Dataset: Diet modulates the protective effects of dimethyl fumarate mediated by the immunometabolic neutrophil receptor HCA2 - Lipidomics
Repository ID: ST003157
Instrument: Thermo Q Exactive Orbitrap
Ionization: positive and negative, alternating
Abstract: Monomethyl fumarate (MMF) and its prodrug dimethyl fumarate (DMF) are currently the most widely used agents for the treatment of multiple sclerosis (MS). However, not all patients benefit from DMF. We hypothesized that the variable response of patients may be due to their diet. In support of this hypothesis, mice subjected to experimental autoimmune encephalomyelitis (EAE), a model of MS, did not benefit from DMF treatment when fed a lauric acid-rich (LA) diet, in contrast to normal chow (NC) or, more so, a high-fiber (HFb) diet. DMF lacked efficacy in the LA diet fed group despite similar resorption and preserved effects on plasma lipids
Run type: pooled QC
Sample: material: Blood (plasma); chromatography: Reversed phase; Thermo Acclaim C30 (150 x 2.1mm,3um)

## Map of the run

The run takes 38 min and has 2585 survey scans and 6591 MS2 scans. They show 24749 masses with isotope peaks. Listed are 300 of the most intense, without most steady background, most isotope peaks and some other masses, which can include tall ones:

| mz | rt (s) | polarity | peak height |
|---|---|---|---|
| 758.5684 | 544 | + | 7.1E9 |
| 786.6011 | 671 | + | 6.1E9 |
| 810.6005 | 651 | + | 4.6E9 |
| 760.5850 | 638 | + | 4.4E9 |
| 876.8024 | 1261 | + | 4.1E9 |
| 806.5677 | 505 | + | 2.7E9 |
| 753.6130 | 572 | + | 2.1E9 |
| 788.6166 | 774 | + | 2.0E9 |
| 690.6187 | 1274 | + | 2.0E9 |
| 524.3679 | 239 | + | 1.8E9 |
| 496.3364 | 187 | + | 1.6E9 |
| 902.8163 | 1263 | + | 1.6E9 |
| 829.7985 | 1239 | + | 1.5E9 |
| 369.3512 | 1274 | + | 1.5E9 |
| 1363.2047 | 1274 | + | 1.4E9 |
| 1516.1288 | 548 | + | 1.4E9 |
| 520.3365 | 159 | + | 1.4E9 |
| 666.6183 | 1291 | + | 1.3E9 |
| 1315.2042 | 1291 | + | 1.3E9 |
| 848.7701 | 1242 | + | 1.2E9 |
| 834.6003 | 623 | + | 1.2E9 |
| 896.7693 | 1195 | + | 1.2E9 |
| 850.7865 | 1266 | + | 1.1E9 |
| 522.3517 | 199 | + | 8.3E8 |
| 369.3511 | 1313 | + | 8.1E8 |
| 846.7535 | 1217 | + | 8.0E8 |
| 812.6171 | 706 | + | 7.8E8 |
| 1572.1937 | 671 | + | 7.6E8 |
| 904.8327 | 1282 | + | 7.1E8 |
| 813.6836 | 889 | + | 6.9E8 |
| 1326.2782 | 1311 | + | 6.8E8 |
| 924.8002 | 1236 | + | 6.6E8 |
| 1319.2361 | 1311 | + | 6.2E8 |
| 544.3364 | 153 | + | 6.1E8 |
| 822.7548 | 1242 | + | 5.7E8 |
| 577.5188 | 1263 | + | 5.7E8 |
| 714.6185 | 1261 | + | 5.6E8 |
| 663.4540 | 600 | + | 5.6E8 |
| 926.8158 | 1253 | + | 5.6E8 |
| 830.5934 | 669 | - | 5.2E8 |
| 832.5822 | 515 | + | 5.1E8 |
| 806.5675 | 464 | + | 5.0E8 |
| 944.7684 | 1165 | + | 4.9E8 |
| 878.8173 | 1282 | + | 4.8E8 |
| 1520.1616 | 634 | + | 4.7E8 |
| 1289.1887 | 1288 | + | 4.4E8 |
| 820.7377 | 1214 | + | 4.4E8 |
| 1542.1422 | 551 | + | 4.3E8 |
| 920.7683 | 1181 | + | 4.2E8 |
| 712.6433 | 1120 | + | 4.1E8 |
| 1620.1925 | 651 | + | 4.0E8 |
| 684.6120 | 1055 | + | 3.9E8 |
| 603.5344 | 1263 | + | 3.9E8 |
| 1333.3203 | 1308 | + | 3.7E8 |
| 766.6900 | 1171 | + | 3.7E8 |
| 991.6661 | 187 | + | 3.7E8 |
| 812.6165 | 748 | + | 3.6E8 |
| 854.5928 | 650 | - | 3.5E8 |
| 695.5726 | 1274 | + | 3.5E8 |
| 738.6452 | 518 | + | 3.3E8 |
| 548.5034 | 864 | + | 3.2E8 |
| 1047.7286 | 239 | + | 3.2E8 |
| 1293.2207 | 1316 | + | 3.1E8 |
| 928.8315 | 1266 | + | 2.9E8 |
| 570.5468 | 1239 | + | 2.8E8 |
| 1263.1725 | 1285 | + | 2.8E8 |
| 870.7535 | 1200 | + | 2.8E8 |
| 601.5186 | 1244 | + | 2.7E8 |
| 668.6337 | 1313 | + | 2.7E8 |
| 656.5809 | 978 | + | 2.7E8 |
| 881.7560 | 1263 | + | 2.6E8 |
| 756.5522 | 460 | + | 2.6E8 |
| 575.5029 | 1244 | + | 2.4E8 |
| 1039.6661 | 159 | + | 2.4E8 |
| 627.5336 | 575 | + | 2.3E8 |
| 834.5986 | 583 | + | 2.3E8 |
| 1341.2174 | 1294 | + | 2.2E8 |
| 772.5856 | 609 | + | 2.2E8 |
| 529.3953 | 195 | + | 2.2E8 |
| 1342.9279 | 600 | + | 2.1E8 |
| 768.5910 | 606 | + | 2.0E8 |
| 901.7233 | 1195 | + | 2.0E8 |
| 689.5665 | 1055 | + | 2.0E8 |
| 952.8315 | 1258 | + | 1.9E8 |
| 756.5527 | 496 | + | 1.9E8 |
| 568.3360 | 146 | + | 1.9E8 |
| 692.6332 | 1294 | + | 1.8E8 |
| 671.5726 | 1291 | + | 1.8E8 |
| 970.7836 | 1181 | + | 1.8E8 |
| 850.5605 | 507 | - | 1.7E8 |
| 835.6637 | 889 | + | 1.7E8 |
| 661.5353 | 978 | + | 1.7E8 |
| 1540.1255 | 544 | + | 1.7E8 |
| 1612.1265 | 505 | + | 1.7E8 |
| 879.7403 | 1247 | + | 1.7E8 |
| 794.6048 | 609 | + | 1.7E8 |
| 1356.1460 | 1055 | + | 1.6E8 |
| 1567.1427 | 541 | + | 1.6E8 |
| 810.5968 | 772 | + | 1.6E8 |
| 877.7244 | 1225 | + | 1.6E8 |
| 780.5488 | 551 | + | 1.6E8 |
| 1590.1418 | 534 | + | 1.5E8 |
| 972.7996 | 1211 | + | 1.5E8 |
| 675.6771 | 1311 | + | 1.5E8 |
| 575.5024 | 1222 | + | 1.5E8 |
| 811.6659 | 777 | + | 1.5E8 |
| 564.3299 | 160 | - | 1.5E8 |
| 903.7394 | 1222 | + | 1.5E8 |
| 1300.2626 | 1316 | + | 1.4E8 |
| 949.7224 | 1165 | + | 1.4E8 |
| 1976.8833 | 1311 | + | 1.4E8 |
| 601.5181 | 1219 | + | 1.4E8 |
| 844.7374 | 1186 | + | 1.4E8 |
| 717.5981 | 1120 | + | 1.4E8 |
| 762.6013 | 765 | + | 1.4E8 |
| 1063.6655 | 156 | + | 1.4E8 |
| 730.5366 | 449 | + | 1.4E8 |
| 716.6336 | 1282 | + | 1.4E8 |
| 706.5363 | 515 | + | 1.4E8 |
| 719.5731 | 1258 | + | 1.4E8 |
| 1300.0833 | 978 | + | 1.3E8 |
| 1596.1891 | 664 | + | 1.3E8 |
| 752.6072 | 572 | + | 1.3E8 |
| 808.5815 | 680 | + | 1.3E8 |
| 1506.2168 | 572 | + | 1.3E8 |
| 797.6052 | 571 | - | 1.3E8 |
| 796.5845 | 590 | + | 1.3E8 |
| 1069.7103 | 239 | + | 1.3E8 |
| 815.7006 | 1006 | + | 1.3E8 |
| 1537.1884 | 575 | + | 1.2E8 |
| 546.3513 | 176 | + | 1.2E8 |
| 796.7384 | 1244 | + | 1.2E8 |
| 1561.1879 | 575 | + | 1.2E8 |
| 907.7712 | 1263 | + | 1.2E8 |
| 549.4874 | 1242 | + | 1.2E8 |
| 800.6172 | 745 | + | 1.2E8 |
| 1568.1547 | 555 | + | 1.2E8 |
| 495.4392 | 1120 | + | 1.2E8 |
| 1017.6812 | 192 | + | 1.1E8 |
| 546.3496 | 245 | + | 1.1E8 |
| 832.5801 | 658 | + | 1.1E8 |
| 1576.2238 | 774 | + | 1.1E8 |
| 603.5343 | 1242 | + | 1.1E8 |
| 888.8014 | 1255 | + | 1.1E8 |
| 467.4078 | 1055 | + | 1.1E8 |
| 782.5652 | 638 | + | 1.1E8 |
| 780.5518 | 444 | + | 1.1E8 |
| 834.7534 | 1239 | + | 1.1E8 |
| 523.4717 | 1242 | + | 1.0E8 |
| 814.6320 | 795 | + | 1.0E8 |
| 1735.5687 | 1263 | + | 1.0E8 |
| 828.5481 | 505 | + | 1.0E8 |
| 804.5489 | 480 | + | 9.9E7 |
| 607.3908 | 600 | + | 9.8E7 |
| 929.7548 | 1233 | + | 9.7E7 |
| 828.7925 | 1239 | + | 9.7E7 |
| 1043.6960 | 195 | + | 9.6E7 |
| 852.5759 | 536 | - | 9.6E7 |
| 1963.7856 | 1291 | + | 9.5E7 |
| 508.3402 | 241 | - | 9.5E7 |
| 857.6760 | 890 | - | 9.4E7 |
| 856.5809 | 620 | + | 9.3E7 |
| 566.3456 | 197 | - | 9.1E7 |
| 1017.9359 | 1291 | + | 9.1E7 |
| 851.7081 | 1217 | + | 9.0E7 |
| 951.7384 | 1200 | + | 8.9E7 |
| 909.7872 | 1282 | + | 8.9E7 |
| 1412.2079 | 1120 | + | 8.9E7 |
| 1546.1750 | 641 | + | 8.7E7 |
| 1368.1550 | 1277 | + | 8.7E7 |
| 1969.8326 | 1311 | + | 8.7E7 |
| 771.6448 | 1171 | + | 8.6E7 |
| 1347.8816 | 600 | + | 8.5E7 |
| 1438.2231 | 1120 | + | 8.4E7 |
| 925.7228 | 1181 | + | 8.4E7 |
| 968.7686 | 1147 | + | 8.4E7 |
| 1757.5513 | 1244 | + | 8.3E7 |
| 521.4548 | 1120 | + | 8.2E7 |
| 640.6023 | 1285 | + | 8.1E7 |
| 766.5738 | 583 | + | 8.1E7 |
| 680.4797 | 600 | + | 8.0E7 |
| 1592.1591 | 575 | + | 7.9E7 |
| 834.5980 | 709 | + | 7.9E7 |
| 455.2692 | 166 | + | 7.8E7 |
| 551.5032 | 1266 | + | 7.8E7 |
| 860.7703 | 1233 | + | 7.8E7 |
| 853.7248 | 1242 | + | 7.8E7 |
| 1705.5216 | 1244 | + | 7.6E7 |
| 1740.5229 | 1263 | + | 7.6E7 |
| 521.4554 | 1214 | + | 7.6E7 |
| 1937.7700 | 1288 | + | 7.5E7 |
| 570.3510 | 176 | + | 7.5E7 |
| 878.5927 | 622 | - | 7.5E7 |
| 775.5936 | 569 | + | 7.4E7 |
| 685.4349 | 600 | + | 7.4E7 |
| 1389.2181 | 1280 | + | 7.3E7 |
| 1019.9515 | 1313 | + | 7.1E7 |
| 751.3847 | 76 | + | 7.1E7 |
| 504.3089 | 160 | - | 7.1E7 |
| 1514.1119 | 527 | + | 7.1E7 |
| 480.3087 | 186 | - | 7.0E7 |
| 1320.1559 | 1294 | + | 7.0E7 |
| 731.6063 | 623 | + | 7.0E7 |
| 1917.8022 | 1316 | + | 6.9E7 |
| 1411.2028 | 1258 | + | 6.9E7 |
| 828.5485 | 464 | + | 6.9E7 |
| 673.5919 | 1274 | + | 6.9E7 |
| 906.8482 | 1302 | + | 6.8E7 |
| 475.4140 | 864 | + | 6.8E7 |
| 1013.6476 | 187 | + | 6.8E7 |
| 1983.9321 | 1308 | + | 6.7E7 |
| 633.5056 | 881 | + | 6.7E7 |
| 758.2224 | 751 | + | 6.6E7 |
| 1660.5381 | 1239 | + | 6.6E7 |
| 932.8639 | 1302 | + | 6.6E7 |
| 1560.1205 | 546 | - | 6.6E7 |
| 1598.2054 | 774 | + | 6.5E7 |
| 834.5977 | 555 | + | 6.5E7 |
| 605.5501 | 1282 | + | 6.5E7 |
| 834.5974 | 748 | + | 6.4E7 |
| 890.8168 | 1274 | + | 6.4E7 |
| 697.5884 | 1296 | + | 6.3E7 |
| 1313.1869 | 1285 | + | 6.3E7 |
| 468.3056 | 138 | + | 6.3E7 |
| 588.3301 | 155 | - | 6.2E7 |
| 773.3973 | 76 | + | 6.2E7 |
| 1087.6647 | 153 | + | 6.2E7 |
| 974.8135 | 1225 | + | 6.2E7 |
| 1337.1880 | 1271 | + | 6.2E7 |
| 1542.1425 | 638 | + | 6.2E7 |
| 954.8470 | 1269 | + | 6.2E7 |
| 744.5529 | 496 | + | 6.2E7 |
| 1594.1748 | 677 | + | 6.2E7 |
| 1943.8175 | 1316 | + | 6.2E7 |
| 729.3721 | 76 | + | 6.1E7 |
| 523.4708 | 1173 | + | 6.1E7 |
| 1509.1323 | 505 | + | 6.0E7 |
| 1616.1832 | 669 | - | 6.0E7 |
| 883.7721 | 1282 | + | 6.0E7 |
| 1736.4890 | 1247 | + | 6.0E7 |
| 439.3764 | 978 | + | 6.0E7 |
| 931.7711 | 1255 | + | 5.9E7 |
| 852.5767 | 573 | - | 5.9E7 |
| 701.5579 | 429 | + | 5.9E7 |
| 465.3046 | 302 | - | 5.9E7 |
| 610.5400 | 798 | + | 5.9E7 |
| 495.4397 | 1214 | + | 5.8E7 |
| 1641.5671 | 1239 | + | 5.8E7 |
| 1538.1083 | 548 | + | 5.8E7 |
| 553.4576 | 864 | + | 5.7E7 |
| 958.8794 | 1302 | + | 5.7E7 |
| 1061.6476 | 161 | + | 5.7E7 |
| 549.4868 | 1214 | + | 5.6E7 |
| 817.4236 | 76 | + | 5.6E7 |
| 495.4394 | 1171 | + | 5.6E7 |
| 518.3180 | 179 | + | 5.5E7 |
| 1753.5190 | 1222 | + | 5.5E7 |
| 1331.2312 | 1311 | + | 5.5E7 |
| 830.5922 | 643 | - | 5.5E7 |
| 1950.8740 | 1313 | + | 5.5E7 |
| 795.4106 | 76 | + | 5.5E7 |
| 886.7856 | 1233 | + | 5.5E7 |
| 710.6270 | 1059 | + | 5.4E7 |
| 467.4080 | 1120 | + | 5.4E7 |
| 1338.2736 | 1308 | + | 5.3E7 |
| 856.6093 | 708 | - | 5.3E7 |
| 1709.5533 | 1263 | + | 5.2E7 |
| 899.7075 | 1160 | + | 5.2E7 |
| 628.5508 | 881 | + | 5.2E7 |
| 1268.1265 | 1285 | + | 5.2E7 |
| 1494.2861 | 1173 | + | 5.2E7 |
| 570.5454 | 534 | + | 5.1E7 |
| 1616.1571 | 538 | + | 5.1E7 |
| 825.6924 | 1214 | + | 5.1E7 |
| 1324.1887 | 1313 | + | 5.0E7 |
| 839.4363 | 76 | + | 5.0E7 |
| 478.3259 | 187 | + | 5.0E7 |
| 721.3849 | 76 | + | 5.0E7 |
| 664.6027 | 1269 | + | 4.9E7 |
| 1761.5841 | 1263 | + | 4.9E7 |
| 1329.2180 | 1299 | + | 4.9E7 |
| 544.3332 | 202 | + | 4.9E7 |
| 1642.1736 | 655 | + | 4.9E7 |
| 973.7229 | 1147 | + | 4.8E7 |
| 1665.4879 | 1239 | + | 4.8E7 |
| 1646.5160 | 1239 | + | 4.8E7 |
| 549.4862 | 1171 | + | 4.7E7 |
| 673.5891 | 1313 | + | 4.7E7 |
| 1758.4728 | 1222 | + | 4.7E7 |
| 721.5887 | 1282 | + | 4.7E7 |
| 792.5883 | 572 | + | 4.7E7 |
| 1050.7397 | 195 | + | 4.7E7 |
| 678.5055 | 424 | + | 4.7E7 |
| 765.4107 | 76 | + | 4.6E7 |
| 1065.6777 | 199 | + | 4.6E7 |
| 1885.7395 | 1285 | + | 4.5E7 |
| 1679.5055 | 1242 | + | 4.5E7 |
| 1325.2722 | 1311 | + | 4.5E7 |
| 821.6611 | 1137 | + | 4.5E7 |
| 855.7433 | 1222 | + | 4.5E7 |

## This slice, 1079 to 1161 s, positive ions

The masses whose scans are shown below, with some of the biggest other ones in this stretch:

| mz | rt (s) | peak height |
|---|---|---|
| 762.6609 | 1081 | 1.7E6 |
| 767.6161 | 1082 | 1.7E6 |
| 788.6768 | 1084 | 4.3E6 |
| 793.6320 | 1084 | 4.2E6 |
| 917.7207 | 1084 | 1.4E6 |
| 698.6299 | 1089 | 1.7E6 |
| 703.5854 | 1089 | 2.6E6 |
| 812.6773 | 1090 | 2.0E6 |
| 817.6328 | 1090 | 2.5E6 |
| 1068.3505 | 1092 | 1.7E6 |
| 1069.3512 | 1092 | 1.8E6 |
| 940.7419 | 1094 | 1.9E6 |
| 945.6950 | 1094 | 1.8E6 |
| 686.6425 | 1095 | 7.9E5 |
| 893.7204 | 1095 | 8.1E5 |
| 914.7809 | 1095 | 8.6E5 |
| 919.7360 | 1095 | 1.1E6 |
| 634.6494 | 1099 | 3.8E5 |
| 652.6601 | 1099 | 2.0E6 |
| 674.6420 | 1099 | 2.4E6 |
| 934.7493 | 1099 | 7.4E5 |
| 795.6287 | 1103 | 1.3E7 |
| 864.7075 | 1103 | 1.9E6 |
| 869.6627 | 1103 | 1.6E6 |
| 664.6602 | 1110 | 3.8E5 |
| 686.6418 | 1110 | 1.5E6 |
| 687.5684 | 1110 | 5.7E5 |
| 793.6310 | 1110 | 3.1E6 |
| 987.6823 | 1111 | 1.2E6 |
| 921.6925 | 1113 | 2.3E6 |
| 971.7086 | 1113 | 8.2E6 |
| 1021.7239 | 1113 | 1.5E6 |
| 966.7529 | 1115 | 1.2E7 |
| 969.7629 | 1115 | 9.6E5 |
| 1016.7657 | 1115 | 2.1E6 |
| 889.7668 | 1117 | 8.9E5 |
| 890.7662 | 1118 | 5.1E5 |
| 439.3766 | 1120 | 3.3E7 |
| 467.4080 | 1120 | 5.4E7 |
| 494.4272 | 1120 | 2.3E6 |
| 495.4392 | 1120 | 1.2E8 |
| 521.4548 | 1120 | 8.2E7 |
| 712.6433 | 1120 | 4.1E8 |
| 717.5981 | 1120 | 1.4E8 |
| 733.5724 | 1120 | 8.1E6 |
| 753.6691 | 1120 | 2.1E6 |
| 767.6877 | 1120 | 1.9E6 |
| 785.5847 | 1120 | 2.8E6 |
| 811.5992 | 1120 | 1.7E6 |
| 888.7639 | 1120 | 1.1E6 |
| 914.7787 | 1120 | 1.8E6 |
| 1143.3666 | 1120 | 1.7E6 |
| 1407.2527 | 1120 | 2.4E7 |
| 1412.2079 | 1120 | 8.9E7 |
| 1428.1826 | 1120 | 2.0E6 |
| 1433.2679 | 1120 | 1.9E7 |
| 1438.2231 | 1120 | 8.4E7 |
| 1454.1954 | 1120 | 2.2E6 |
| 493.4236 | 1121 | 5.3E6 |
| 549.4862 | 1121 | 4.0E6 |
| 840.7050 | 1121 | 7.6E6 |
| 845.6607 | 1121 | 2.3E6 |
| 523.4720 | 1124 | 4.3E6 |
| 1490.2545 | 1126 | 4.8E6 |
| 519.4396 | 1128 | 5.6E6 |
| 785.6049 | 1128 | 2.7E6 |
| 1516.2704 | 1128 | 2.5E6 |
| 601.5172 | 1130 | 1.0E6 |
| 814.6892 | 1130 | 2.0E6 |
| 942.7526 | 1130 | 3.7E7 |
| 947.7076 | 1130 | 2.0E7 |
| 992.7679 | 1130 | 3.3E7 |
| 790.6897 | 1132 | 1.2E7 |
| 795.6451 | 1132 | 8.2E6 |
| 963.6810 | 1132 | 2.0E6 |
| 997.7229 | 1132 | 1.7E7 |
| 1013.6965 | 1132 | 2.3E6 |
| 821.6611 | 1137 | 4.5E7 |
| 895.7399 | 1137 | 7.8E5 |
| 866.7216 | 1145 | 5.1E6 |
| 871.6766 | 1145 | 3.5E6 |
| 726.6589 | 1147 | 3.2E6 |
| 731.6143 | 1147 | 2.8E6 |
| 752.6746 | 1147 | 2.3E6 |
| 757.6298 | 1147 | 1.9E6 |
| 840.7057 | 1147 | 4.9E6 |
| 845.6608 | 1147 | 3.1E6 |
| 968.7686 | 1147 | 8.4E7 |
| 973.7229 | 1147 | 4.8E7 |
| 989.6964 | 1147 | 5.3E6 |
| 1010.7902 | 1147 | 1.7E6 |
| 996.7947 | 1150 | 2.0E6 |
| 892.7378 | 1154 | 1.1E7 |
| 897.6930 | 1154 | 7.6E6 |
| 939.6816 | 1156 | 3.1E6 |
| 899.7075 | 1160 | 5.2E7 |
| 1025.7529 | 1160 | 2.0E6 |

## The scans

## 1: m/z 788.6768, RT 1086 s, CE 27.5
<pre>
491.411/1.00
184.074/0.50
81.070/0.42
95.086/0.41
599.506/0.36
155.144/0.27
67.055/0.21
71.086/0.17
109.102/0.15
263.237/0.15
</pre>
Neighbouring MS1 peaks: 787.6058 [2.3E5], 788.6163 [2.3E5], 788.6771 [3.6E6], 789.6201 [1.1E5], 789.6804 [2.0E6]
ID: Lipid: TG 46:4 (C49H86O6, [M+NH4]+). Only the total of carbons and double bonds is known.
Assigned peaks: 67.055 C5H7+ | 71.086 C5H11+ | 81.070 C6H9+ | 95.086 C7H11+ | 109.102 C8H13+ | 155.144 C10H19O+ | 263.237 C18H31O+ | 491.411 C31H55O4+ | 599.506 C39H67O4+

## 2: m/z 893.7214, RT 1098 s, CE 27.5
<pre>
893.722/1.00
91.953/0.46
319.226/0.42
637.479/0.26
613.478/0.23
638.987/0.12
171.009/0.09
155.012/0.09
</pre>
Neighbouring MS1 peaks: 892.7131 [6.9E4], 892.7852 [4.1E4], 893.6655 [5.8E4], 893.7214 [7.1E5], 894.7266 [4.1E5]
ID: Best ion formula, uncertain: C55H98NaO7+. Class: Glycerolipids.
Assigned peaks: 613.478 C37H66NaO5+ | 637.479 C39H66NaO5+ | 893.722 precursor

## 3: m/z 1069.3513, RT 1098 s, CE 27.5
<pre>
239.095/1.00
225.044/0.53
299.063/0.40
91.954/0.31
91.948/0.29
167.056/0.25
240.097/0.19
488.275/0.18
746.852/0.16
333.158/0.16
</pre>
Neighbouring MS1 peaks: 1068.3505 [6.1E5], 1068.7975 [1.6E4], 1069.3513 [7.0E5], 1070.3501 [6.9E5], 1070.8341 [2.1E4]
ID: Likely siloxane background ion.

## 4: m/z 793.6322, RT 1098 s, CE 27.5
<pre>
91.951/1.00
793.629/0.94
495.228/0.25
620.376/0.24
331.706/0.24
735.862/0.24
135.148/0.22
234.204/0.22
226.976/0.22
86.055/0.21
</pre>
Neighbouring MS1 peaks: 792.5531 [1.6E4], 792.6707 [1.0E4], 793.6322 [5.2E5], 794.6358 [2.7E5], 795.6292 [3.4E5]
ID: This mass peaks at the same time as that of scan 1, and together they fit one molecule, C49H86O6, as [M+NH4]+ there and [M+Na]+ here. That would make the ion C49H86NaO6+.

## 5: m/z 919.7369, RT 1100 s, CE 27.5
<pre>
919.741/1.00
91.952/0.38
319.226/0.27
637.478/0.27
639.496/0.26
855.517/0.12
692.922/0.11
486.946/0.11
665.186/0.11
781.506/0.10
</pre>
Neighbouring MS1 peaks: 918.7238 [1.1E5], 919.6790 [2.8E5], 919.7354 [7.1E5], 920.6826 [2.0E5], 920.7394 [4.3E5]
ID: Ion formula C57H100NaO7+; adduct and structure open. A better scan would help confirm this.

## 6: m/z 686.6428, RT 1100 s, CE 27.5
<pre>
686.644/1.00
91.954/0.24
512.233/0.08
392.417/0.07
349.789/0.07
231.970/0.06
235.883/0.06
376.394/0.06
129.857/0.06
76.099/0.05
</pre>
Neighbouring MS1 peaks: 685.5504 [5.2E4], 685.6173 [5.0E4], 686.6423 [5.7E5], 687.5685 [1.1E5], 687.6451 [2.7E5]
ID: Best ion formula, uncertain: C43H85NNaO3+. Another ion of the same compound would help confirm this.

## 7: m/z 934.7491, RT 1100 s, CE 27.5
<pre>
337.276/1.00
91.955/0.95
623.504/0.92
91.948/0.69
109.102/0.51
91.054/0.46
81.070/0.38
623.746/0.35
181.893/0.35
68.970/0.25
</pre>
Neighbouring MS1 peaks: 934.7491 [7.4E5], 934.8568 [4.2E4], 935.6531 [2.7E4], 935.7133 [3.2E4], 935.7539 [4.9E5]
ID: Best ion formula, uncertain: C57H101NNaO7+. Another ion of the same compound would help confirm this.
Assigned peaks: 81.070 C6H9+ | 91.054 C7H7+ | 109.102 C8H13+ | 337.276 C21H37O3+

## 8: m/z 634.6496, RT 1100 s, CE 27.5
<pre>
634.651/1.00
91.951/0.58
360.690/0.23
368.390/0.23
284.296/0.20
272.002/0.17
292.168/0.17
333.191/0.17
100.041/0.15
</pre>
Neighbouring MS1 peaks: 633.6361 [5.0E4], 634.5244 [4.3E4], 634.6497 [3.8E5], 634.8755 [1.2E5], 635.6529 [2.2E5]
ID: Best ion formula, uncertain: C42H84NO2+.

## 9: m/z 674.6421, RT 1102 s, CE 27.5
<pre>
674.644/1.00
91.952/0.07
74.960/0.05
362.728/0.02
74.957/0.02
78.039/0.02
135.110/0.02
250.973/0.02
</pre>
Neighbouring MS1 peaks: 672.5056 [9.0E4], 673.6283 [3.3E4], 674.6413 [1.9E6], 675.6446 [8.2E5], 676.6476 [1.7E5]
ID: Ion formula C42H85NNaO3+; adduct and structure open. Another ion of the same compound would help confirm this.

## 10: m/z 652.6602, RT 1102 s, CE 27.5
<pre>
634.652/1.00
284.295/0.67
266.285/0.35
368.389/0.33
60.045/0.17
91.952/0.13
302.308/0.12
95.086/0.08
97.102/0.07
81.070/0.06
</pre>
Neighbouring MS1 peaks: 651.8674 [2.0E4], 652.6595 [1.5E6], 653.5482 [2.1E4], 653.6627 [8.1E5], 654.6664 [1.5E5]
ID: Lipid Cer 42:0;O2 (C42H85NO3, [M+H]+), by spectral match.
Assigned peaks: 95.086 C7H11+ | 97.102 C7H13+ | 266.285 C18H36N+ | 284.295 C18H38NO+ | 302.308 C18H40NO2+ | 368.389 C24H50NO+ | 634.652 C42H84NO2+ loss of H2O

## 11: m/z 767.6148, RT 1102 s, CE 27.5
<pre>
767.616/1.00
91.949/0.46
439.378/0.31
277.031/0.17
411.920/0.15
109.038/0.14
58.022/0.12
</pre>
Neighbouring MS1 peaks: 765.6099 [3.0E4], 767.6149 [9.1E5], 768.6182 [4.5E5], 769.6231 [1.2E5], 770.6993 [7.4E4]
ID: Ion formula C47H84NaO6+; adduct and structure open. A better scan would help confirm this.

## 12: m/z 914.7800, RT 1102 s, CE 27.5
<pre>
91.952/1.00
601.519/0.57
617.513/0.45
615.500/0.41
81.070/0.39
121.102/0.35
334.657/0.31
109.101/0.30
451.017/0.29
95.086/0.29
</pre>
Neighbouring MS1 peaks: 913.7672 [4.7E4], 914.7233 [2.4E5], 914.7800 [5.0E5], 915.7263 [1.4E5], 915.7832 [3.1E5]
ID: Ion formula C57H104NO7+; adduct and structure open. A better scan would help confirm this.
Assigned peaks: 81.070 C6H9+ | 95.086 C7H11+ | 109.101 C8H13+ | 121.102 C9H13+ | 601.519 C39H69O4+ | 615.500 C39H67O5+ | 617.513 C39H69O5+

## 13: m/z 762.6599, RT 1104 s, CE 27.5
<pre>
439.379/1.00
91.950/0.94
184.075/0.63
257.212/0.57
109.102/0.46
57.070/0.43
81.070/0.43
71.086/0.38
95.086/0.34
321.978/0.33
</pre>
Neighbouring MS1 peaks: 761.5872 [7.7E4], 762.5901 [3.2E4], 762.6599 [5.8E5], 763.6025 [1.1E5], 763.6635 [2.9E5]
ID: Fragments with one fitting formula: 109.102 C8H13+, 95.086 C7H11+, 81.070 C6H9+, 71.086 C5H11+, 57.070 C4H9+.

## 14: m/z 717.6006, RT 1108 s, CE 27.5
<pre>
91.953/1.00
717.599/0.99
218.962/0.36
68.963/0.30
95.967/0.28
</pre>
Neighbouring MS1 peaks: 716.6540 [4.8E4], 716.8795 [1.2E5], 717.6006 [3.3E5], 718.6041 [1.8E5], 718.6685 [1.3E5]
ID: Ion formula C43H82NaO6+; adduct and structure open. Another ion of the same compound would help confirm this. Some main peaks are unassigned, so the spectrum may be mixed.

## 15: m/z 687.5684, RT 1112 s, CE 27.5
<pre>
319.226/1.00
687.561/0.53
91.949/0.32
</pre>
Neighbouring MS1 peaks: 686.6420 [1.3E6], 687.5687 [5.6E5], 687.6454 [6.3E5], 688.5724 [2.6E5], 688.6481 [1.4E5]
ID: Probably CE 18:2;O, C45H76O3, as [M+Na]+. A better scan would help confirm this. The spectrum may be mixed.

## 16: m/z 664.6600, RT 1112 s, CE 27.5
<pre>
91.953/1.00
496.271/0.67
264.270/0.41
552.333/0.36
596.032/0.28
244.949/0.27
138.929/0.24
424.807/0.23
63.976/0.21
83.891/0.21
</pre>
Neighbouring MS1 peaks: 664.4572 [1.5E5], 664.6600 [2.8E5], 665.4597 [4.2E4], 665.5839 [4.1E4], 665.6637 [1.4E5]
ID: Best ion formula, uncertain: C43H86NO3+. A better scan would help confirm this. Some main peaks are unassigned, so the spectrum may be mixed.

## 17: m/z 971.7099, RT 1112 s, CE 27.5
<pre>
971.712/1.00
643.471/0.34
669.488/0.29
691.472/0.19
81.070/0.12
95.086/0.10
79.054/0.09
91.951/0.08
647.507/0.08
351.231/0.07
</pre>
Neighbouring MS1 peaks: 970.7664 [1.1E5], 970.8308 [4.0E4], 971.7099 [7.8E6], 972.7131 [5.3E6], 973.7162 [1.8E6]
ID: Best ion formula, uncertain: C63H96NaO6+.
Assigned peaks: 79.054 C6H7+ | 81.070 C6H9+ | 95.086 C7H11+ | 971.712 precursor

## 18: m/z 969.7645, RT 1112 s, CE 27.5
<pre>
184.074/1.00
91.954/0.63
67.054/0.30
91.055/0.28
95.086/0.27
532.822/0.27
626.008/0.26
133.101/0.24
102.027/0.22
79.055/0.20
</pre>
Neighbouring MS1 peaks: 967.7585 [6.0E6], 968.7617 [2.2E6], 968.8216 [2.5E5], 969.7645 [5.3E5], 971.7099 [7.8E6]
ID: Fragments with one fitting formula: 133.101 C10H13+, 95.086 C7H11+, 91.055 C7H7+, 79.055 C6H7+, 67.054 C5H7+. Possible markers: 91.055 (benzyl or tropylium).

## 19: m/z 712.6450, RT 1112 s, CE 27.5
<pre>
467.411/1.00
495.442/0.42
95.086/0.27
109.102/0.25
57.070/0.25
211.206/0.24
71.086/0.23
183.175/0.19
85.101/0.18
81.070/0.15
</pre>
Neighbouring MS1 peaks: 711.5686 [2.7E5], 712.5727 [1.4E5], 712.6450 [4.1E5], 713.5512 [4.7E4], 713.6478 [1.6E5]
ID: Comes out with scan 14, and together they fit one molecule, C43H82O6, as [M+Na]+ there and [M+NH4]+ here. triacylglycerol; TG 40:0; C43H82O6; [M+NH4]+.
Assigned peaks: 57.070 C4H9+ | 71.086 C5H11+ | 81.070 C6H9+ | 85.101 C6H13+ | 95.086 C7H11+ | 109.102 C8H13+ | 183.175 C12H23O+ | 211.206 C14H27O+ | 467.411 C29H55O4+ | 495.442 C31H59O4+

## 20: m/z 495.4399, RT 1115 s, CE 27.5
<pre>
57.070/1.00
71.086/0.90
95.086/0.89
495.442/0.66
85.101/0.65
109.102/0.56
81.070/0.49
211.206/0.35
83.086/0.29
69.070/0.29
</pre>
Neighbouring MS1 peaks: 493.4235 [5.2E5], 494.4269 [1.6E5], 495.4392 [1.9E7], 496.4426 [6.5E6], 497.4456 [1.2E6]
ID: Best ion formula, uncertain: C31H59O4+.
Assigned peaks: 57.070 C4H9+ | 69.070 C5H9+ | 71.086 C5H11+ | 81.070 C6H9+ | 83.086 C6H11+ | 85.101 C6H13+ | 95.086 C7H11+ | 109.102 C8H13+ | 211.206 C14H27O+ | 495.442 precursor

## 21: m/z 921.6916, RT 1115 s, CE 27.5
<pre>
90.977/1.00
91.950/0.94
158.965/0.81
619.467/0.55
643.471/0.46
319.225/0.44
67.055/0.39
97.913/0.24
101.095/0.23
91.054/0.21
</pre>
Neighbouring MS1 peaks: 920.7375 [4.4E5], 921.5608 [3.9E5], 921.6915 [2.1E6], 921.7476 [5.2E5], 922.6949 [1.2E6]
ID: Best ion formula, uncertain: C59H94NaO6+. A better scan would help confirm this.

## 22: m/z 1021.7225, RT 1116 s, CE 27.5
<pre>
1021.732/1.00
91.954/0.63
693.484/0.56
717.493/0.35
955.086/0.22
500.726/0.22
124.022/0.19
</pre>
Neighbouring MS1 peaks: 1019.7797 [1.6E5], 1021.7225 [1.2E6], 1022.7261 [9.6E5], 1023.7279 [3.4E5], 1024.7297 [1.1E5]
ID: Ion formula C67H98NaO6+; adduct and structure open. Another ion of the same compound would help confirm this.

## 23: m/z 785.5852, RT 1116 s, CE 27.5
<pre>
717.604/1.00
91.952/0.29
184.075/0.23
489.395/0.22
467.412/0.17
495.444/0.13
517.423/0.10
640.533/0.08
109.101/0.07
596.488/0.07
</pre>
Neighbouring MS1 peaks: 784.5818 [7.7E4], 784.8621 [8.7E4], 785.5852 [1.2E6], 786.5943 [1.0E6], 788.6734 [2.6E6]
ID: Fragments with one fitting formula: 109.101 C8H13+.

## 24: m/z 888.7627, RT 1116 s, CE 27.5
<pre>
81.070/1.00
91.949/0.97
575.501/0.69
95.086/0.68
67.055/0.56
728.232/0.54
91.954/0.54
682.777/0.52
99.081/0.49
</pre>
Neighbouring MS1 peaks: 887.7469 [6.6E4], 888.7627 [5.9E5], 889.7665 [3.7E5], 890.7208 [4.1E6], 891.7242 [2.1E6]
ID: C55H102NO7+; most likely C55H98O7 as [M+NH4]+. No structure assigned. Class: Glycerolipids. A better scan would help confirm this.
Assigned peaks: 67.055 C5H7+ | 81.070 C6H9+ | 95.086 C7H11+ | 99.081 C6H11O+ | 575.501 C37H67O4+

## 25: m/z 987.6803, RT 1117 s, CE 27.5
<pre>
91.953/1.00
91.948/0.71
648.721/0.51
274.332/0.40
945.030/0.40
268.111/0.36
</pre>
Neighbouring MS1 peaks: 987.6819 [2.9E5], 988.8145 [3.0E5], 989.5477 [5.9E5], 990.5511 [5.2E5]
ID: Comes out with scan 17, and the two masses fit one molecule, C63H96O6, as [M+Na]+ there and [M+K]+ here. The ion is then C63H96KO6+.

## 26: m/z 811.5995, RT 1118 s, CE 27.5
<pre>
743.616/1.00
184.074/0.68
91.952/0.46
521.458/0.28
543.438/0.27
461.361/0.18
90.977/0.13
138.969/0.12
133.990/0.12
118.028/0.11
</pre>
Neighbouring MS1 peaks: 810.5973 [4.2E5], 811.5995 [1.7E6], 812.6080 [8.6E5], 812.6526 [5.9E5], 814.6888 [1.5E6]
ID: Best ion formula, uncertain: C46H85NO8P+. The selected precursor is its M+1 isotope peak.

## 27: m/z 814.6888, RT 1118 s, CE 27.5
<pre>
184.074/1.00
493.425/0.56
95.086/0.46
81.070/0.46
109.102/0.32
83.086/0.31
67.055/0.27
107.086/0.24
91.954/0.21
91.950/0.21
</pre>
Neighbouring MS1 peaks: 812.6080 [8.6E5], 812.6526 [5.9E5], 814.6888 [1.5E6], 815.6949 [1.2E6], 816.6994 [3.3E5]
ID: Fragments with one fitting formula: 109.102 C8H13+, 107.086 C8H11+, 95.086 C7H11+, 83.086 C6H11+, 81.070 C6H9+, 67.055 C5H7+.

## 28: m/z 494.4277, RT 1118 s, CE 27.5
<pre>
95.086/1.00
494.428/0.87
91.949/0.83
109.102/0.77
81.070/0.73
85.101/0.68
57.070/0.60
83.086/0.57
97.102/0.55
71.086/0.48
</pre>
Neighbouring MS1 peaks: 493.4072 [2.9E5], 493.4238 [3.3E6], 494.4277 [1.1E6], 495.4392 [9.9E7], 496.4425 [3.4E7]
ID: Best ion formula, uncertain: C31H57O4+.

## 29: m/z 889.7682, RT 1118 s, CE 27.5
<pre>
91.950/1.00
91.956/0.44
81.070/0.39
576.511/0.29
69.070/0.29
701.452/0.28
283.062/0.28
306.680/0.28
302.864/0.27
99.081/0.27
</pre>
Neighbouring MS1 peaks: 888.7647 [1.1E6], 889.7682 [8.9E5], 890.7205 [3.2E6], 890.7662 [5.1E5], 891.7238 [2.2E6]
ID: Ion formula C55H102NO7+; adduct and structure open. The selected precursor is its M+1 isotope peak.

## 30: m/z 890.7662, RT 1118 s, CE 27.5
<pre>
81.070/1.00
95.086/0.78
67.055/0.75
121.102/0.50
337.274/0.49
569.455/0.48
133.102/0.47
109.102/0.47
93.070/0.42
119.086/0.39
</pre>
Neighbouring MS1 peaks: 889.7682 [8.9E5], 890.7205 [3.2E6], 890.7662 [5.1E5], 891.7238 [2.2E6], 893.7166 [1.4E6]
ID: Best ion formula, uncertain: C55H102NO7+. The selected precursor is its M+2 isotope peak. The spectrum may be mixed.

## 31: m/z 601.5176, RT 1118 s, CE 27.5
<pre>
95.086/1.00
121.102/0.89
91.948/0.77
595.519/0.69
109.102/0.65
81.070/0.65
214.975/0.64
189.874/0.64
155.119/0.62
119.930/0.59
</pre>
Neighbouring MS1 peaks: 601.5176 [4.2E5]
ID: Best ion formula, uncertain: C39H69O4+. The call may need more than this one scan. Some main peaks are unassigned, so the spectrum may be mixed.

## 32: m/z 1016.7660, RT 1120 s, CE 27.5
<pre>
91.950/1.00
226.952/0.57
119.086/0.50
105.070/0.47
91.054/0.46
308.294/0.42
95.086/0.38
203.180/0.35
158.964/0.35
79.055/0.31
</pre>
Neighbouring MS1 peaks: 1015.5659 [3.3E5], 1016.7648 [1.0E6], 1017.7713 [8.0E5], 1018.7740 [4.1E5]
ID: Ion formula C67H102NO6+; adduct and structure open. Class: Glycerolipids. A better scan would help confirm this.
Assigned peaks: 79.055 C6H7+ | 91.054 C7H7+ | 95.086 C7H11+ | 105.070 C8H9+ | 119.086 C9H11+ | 203.180 C15H23+ | 308.294 C20H38NO+

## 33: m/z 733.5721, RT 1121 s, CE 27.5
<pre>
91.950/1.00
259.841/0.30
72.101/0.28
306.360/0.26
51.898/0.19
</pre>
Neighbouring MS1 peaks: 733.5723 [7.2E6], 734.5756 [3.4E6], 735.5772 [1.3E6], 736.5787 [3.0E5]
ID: Comes out with scan 19, and the two masses fit one molecule, C43H82O6, as [M+NH4]+ there and [M+K]+ here. That would make the ion C43H82KO6+.

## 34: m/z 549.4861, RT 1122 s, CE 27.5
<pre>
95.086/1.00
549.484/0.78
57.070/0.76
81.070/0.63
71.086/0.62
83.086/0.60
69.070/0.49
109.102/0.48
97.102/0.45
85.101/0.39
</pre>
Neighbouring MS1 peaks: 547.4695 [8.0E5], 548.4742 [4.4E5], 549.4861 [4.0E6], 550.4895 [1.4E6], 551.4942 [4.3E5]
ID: Candidate ion formulas, none certain: C35H65O4+ 0.84. If C35H65O4+: assigned product ions: 109.102 C8H13+, 97.102 C7H13+, 95.086 C7H11+, 85.101 C6H13+, 83.086 C6H11+, 81.070 C6H9+, 71.086 C5H11+, 69.070 C5H9+, 57.070 C4H9+.

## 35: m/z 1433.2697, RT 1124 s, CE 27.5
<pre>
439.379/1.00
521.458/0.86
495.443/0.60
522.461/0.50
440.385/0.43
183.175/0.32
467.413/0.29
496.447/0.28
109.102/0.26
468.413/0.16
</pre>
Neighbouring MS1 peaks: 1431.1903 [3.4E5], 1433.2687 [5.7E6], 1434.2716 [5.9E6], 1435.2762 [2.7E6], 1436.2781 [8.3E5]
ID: Fragments with one fitting formula: 109.102 C8H13+.

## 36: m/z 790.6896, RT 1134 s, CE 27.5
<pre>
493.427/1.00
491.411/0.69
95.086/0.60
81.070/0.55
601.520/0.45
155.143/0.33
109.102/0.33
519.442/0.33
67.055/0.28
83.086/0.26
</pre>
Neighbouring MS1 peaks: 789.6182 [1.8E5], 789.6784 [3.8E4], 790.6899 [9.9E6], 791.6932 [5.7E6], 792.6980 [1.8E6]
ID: Level 3: TG 46:3 | C49H88O6 | [M+NH4]+.
Assigned peaks: 67.055 C5H7+ | 81.070 C6H9+ | 83.086 C6H11+ | 95.086 C7H11+ | 109.102 C8H13+ | 155.143 C10H19O+ | 491.411 C31H55O4+ | 493.427 C31H57O4+ | 519.442 C33H59O4+ | 601.520 C39H69O4+

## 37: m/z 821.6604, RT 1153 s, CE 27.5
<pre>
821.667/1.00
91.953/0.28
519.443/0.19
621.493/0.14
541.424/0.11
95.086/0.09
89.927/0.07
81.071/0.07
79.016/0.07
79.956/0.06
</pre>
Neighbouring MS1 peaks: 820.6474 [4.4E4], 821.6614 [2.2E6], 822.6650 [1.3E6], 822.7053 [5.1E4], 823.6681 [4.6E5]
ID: Best ion formula, uncertain: C51H90NaO6+. A better scan would help confirm this.
Assigned peaks: 79.016 C3H4NaO+ | 81.071 C6H9+ | 95.086 C7H11+ | 821.667 precursor

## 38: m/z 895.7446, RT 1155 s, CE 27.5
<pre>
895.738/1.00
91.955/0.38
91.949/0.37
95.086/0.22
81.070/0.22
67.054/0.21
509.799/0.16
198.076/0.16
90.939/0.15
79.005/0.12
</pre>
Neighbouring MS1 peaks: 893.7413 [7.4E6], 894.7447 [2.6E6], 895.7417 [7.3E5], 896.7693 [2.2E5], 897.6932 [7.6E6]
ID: Best ion formula, uncertain: C57H99O7+. Another ion of the same compound would help confirm this.

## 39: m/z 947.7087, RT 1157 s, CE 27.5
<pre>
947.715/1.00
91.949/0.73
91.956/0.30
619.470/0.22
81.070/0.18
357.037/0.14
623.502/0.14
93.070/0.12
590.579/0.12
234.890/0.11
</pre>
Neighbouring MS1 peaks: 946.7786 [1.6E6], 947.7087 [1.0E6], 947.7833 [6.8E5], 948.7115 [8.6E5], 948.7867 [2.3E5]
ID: Ion formula C61H96NaO6+; adduct and structure open. Another ion of the same compound would help confirm this.

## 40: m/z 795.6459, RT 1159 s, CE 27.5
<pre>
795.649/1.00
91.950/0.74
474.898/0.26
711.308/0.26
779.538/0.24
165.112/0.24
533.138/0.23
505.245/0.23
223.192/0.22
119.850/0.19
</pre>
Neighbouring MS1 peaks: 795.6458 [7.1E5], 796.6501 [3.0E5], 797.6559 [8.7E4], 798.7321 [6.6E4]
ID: This mass peaks at the same time as that of scan 36, and together they fit one molecule, C49H88O6, as [M+NH4]+ there and [M+Na]+ here. That would make the ion C49H88NaO6+.

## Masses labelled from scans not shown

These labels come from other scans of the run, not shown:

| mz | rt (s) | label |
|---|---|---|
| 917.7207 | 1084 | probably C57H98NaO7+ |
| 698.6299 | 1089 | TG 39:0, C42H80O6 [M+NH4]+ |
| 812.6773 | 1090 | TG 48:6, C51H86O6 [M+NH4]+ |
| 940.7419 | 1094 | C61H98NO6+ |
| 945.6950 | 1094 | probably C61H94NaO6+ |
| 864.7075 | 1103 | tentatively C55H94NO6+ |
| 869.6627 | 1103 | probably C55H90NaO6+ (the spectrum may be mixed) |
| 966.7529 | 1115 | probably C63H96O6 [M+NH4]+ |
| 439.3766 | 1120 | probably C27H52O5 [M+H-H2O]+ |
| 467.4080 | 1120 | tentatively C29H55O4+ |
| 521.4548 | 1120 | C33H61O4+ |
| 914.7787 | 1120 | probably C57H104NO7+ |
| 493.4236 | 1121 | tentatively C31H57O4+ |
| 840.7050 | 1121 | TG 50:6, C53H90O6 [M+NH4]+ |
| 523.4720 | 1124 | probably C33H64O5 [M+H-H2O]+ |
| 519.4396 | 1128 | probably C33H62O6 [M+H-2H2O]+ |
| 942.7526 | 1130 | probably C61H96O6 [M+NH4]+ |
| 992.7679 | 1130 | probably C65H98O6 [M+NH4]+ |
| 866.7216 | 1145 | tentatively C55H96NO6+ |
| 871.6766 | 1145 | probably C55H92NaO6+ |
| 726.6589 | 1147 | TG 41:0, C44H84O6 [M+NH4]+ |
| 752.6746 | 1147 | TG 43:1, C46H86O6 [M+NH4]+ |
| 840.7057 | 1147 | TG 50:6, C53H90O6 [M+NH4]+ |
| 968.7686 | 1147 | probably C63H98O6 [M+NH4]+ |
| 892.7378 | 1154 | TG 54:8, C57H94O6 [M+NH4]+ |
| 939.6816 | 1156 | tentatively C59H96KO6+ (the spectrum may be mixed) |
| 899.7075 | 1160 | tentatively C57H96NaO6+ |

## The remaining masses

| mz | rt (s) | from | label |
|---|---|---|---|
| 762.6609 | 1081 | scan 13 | unknown |
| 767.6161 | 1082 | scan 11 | probably C47H84NaO6+ |
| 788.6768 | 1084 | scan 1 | TG 46:4, C49H86O6 [M+NH4]+ |
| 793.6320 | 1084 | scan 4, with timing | probably [M+Na]+ of the molecule that gives 788.6768 (TG 46:4) |
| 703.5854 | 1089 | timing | probably [M+Na]+ of the molecule that gives 698.6299 (TG 39:0) |
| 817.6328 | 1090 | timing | probably [M+Na]+ of the molecule that gives 812.6773 (TG 48:6) |
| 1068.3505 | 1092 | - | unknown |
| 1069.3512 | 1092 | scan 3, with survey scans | probably an isotope peak of 1068.3505 |
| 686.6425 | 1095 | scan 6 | tentatively C43H85NNaO3+ |
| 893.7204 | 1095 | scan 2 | tentatively C55H98NaO7+ |
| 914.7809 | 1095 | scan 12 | probably C57H104NO7+ |
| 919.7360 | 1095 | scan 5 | probably C57H100NaO7+ |
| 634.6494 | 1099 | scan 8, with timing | C42H84NO2+, probably an in-source fragment of the molecule that gives 652.6601 (putatively Cer 42:0;O2) |
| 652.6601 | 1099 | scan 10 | putatively Cer 42:0;O2, C42H85NO3 [M+H]+ |
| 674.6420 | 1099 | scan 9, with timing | probably [M+Na]+ of the molecule that gives 652.6601 (putatively Cer 42:0;O2) |
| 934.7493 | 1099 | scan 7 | tentatively C57H101NNaO7+ |
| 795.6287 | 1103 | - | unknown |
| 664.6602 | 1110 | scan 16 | tentatively C43H86NO3+ (the spectrum may be mixed) |
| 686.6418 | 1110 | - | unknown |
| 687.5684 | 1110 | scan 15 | likely CE 18:2;O, C45H76O3 [M+Na]+ (the spectrum may be mixed) |
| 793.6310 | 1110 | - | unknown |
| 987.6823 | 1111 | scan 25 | tentatively C63H96KO6+ (the spectrum may be mixed) |
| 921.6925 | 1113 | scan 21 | tentatively C59H94NaO6+ |
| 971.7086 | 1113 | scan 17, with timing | probably [M+Na]+ of the molecule that gives 966.7529 (C63H96O6) |
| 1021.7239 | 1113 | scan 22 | probably C67H98NaO6+ |
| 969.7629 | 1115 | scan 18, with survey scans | probably an isotope peak of 966.7529 |
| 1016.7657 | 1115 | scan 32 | probably C67H102NO6+ |
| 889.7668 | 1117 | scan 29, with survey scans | probably an isotope peak of 888.7639 |
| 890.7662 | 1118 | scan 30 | perhaps an isotope peak of C55H102NO7+ |
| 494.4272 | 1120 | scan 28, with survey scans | probably an isotope peak of 493.4236 |
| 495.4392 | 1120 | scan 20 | tentatively C31H59O4+ |
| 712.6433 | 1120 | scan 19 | TG 40:0, C43H82O6 [M+NH4]+ |
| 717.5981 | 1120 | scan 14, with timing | probably [M+Na]+ of the molecule that gives 712.6433 (TG 40:0) |
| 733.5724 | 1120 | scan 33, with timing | probably [M+K]+ of the molecule that gives 712.6433 (TG 40:0) |
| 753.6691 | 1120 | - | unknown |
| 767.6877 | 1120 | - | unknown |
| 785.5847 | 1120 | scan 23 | unknown |
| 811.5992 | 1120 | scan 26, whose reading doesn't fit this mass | unknown |
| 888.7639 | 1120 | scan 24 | probably C55H98O7 [M+NH4]+ |
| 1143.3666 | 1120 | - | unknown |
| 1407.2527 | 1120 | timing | probably [2M+NH4]+ of the molecule that gives 712.6433 (TG 40:0) |
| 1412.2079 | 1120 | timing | probably [2M+Na]+ of the molecule that gives 712.6433 (TG 40:0) |
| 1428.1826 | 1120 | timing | probably [2M+K]+ of the molecule that gives 712.6433 (TG 40:0) |
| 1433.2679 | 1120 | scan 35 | unknown |
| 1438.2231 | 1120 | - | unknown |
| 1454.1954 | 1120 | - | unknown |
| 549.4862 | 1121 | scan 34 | unknown |
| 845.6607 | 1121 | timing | probably [M+Na]+ of the molecule that gives 840.7050 (TG 50:6) |
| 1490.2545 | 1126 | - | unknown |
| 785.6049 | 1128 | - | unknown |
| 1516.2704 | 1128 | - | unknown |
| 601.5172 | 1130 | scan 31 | tentatively C39H69O4+ (the spectrum may be mixed) |
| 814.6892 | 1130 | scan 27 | unknown |
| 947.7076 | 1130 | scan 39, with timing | probably [M+Na]+ of the molecule that gives 942.7526 (C61H96O6) |
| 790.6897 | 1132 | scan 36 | TG 46:3, C49H88O6 [M+NH4]+ |
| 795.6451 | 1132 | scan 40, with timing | probably [M+Na]+ of the molecule that gives 790.6897 (TG 46:3) |
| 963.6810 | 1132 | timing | probably [M+K]+ of the molecule that gives 942.7526 (C61H96O6) |
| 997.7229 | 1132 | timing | probably [M+Na]+ of the molecule that gives 992.7679 (C65H98O6) |
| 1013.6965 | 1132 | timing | probably [M+K]+ of the molecule that gives 992.7679 (C65H98O6) |
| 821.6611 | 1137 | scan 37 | tentatively C51H90NaO6+ |
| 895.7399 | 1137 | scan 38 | tentatively C57H99O7+ |
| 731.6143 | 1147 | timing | probably [M+Na]+ of the molecule that gives 726.6589 (TG 41:0) |
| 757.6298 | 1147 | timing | probably [M+Na]+ of the molecule that gives 752.6746 (TG 43:1) |
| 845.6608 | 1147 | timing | probably [M+Na]+ of the molecule that gives 840.7057 (TG 50:6) |
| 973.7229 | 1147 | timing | probably [M+Na]+ of the molecule that gives 968.7686 (C63H98O6) |
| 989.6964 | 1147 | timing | probably [M+K]+ of the molecule that gives 968.7686 (C63H98O6) |
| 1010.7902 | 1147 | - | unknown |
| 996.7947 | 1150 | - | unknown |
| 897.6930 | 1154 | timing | probably [M+Na]+ of the molecule that gives 892.7378 (TG 54:8) |
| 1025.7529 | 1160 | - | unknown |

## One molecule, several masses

- At 1084 s, 2 masses probably come from one molecule, TG 46:4 (C49H86O6): 788.6768 [M+NH4]+ and 793.6320 [M+Na]+.
- At 1089 s, 2 masses probably come from one molecule, TG 39:0 (C42H80O6): 698.6299 [M+NH4]+ and 703.5854 [M+Na]+.
- At 1090 s, 2 masses probably come from one molecule, TG 48:6 (C51H86O6): 812.6773 [M+NH4]+ and 817.6328 [M+Na]+.
- At 1099 s, 3 masses probably come from one molecule, putatively Cer 42:0;O2 (C42H85NO3): 652.6601 [M+H]+, 674.6420 [M+Na]+ and 634.6494 fragment.
- At 1115 s, 2 masses probably come from one molecule, C63H96O6: 966.7529 [M+NH4]+ and 971.7086 [M+Na]+.
- At 1120 s, 6 masses probably come from one molecule, TG 40:0 (C43H82O6): 712.6433 [M+NH4]+, 717.5981 [M+Na]+, 733.5724 [M+K]+, 1412.2079 [2M+Na]+, 1407.2527 [2M+NH4]+ and 1428.1826 [2M+K]+.
- At 1121 s, 2 masses probably come from one molecule, TG 50:6 (C53H90O6): 840.7050 [M+NH4]+ and 845.6607 [M+Na]+.
- At 1130 s, 3 masses probably come from one molecule, C61H96O6: 942.7526 [M+NH4]+, 947.7076 [M+Na]+ and 963.6810 [M+K]+.
- At 1130 s, 3 masses probably come from one molecule, C65H98O6: 992.7679 [M+NH4]+, 997.7229 [M+Na]+ and 1013.6965 [M+K]+.
- At 1132 s, 2 masses probably come from one molecule, TG 46:3 (C49H88O6): 790.6897 [M+NH4]+ and 795.6451 [M+Na]+.
- At 1147 s, 2 masses probably come from one molecule, TG 50:6 (C53H90O6): 840.7057 [M+NH4]+ and 845.6608 [M+Na]+.
- At 1147 s, 2 masses probably come from one molecule, TG 41:0 (C44H84O6): 726.6589 [M+NH4]+ and 731.6143 [M+Na]+.
- At 1147 s, 2 masses probably come from one molecule, TG 43:1 (C46H86O6): 752.6746 [M+NH4]+ and 757.6298 [M+Na]+.
- At 1147 s, 3 masses probably come from one molecule, C63H98O6: 968.7686 [M+NH4]+, 973.7229 [M+Na]+ and 989.6964 [M+K]+.
- At 1154 s, 2 masses probably come from one molecule, TG 54:8 (C57H94O6): 892.7378 [M+NH4]+ and 897.6930 [M+Na]+.